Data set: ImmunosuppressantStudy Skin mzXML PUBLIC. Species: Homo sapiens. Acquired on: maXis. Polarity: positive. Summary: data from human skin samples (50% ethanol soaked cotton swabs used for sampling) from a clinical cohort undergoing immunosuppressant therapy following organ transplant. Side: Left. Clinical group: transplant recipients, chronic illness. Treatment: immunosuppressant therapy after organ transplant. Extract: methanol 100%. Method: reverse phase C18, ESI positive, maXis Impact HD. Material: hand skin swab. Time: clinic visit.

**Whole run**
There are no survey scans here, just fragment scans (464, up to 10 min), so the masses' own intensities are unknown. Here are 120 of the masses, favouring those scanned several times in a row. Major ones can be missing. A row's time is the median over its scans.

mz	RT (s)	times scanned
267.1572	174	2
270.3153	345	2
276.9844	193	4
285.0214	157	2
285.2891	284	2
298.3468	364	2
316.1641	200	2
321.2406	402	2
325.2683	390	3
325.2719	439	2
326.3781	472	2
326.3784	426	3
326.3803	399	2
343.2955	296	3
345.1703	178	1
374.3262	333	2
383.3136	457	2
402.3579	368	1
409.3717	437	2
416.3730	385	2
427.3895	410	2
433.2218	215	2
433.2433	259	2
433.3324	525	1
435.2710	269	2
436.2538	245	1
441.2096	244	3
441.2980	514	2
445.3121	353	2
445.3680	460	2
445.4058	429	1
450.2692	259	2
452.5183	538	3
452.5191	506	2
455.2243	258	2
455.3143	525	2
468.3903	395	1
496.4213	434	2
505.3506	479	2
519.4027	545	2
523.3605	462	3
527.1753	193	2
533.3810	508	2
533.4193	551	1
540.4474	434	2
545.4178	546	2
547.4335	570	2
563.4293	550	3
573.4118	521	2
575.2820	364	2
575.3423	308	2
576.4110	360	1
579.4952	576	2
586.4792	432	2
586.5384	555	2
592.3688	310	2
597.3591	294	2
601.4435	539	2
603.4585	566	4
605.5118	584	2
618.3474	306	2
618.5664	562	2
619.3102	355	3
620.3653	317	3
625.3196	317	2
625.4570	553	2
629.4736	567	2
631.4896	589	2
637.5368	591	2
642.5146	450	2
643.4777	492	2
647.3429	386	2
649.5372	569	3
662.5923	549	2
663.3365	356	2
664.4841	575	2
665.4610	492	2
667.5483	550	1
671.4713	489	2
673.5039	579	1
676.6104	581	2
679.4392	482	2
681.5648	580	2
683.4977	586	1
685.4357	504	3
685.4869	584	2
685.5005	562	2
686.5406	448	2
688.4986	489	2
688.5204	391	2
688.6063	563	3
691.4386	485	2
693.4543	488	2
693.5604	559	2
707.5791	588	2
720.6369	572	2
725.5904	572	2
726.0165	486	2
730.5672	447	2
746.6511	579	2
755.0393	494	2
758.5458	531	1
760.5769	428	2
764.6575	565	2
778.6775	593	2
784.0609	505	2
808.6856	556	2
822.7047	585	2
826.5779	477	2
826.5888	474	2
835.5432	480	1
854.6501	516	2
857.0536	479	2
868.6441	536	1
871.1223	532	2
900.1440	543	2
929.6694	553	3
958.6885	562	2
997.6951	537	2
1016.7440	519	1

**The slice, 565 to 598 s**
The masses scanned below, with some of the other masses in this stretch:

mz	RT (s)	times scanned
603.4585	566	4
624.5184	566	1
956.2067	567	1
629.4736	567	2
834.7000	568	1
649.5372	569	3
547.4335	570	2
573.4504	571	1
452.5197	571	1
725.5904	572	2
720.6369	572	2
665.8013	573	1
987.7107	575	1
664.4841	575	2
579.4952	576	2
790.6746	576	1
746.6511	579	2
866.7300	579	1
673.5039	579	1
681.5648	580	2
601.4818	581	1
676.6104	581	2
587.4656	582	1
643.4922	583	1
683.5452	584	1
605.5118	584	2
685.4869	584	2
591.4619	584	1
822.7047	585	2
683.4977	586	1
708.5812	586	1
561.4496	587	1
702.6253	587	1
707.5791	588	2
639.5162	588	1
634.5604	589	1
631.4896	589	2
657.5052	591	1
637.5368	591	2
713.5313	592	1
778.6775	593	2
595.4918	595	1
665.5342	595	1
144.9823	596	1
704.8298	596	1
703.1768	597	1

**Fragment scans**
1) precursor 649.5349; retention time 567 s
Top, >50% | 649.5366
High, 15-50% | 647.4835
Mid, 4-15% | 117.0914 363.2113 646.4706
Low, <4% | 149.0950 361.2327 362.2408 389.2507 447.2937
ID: By mass alone: 117.0914 C6H13O2+.

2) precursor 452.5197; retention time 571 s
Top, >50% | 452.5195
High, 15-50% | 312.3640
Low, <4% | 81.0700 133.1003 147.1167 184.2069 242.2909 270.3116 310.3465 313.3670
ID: Tentatively tris-decyl(methyl)azanium, CCCCCCCCCC[N+](C)(CCCCCCCCCC)CCCCCCCCCC or a related isomer (C31H66N, [M]+). A better scan would help confirm this.
Peaks:
- m/z 452.5195 C31H66N+ precursor
- m/z 312.3640 C21H46N+
- m/z 310.3465 C21H44N+
- m/z 184.2069 C12H26N+

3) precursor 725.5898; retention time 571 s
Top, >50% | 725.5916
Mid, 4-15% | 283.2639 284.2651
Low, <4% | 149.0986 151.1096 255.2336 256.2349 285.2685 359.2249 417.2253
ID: Unknown.

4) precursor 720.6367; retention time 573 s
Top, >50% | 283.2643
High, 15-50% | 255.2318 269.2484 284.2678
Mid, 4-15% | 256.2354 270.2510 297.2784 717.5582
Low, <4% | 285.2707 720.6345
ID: Tentatively CCCCCCCCCCCCCCCC(=O)OCCOCCOCCOCCOCCOCCOCCCCCCCCCCCCC or a related isomer (C41H82O8, [M+NH4]+).
Peaks:
- m/z 720.6345 C41H86NO8+ precursor
- m/z 297.2784 C19H37O2+
- m/z 283.2643 C18H35O2+
- m/z 269.2484 C17H33O2+
- m/z 255.2318 C16H31O2+

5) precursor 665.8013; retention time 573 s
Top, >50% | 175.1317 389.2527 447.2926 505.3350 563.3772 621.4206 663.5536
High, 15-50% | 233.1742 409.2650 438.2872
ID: Not annotated.

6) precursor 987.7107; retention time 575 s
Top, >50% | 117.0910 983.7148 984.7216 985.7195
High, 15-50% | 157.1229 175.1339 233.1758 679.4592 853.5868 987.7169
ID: By mass alone: 157.1229 C9H17O2+.

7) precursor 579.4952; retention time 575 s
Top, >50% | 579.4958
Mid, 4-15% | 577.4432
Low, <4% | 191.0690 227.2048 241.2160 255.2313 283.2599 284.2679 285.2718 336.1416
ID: Tentative composition C34H68NaO5+. Another ion of the same compound would help confirm this.

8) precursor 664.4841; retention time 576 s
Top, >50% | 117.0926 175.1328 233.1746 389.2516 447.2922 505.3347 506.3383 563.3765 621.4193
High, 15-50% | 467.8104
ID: No confident match or formula.

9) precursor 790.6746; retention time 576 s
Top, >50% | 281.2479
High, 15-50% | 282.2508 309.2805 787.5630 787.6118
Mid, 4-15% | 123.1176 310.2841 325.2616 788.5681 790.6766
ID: By mass alone: 123.1176 C9H15+.

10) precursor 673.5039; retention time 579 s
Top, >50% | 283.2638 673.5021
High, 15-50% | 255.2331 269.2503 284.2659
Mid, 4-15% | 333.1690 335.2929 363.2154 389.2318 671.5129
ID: Tentative composition C41H69O7+.
Peaks:
- m/z 673.5021 C41H69O7+ precursor
- m/z 389.2318 C23H33O5+
- m/z 363.2154 C21H31O5+
- m/z 335.2929 C22H39O2+
- m/z 333.1690 C19H25O5+
- m/z 283.2638 C18H35O2+
- m/z 255.2331 C16H31O2+

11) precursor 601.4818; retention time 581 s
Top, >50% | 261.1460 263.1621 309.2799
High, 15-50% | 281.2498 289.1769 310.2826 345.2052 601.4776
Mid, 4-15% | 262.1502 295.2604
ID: No annotation.

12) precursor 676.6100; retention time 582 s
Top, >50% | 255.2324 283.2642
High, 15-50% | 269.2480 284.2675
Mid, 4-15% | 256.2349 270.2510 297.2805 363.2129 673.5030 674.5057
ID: Ranked ion formulas (unconfirmed): C39H82NO7+, score 0.38.

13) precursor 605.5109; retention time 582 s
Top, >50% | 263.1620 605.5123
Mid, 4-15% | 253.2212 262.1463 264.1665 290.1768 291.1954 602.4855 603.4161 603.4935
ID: Tentative composition C36H70NaO5+. Another ion of the same compound would help confirm this.

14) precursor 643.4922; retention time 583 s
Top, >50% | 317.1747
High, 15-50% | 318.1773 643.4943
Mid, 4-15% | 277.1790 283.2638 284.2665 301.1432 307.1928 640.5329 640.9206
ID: Tentative composition C38H68NaO6+. Another ion of the same compound would help confirm this.
Peaks:
- m/z 643.4943 C38H68NaO6+ precursor
- m/z 317.1747 C19H25O4+
- m/z 283.2638 C18H35O2+

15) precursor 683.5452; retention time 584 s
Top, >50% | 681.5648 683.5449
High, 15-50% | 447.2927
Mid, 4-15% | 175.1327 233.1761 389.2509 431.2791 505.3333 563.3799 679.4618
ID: No confident match or formula.

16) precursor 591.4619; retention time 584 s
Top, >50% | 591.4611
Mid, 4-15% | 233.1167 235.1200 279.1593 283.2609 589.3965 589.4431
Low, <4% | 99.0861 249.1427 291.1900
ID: No confident match or formula.

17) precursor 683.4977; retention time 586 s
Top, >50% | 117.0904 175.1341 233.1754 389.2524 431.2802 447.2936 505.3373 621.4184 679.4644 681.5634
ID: No annotation.

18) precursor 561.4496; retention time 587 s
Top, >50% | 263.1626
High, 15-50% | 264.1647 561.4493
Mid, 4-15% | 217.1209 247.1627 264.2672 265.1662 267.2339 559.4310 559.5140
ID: Tentative composition C35H61O5+. A better scan would help confirm this.
Peaks:
- m/z 561.4493 C35H61O5+ precursor
- m/z 263.1626 C16H23O3+

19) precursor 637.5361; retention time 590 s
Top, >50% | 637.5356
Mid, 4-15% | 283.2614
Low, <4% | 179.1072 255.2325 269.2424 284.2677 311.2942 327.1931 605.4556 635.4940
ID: Tentative composition C39H73O6+. A better scan would help confirm this.

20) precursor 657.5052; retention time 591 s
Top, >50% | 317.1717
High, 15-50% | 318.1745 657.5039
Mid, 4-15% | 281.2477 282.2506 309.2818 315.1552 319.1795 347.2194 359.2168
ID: Tentative composition C36H74KO7+. Another ion of the same compound would help confirm this.
Peaks:
- m/z 657.5039 C36H74KO7+ precursor
- m/z 317.1717 C14H30KO5+
- m/z 315.1552 C14H28KO5+
- m/z 281.2477 C18H33O2+

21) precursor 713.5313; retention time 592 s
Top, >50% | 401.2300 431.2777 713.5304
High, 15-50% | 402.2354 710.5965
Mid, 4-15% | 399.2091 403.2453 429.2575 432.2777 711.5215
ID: No annotation.

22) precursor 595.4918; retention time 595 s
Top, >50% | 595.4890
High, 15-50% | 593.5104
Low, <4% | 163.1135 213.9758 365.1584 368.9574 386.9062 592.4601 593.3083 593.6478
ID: Tentative composition C34H68NaO6+. Another ion of the same compound would help confirm this.

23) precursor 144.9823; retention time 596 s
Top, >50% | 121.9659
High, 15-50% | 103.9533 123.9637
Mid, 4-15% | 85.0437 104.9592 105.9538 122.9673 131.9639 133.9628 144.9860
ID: Likely inorganic or metal-containing ion.

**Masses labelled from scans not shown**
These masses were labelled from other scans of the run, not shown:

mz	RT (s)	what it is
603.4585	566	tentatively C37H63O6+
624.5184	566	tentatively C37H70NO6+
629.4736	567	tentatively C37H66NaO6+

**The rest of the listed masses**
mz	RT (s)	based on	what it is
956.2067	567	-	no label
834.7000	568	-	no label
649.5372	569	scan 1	no label
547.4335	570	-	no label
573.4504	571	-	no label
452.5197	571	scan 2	tentatively tris-decyl(methyl)azanium or an isomer, C31H66N [M]+, usually a lab contaminant
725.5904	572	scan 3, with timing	probably [M+Na]+ of the molecule that gives 720.6369 (C41H82O8), usually a lab contaminant
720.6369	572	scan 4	tentatively CCCCCCCCCCCCCCCC(=O)OCCOCCOCCOCCOCCOCCOCCCCCCCCCCCCC or an isomer, C41H82O8 [M+NH4]+, usually a lab contaminant
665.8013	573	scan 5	no label
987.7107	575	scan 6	no label
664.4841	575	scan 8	no label
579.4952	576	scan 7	tentatively C34H68NaO5+
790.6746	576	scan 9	no label
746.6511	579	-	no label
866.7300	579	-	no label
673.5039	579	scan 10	tentatively C41H69O7+
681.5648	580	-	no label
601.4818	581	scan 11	no label
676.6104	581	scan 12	no label
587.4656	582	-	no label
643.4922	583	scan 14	tentatively C38H68NaO6+
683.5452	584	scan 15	no label
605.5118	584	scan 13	tentatively C36H70NaO5+
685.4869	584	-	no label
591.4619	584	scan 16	no label
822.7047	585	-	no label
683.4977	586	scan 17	no label
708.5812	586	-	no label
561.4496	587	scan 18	tentatively C35H61O5+
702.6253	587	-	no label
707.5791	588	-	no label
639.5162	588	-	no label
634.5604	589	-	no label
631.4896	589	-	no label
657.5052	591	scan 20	tentatively C36H74KO7+
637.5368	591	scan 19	tentatively C39H73O6+
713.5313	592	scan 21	no label
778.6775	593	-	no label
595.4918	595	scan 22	tentatively C34H68NaO6+
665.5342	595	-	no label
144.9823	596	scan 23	probably an inorganic or metal-containing ion
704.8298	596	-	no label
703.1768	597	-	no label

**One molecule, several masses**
- At 572 s, 2 masses probably come from one molecule, tentatively CCCCCCCCCCCCCCCC(=O)OCCOCCOCCOCCOCCOCCOCCCCCCCCCCCCC or an isomer (C41H82O8), usually a lab contaminant: 720.6369 [M+NH4]+ and 725.5904 [M+Na]+.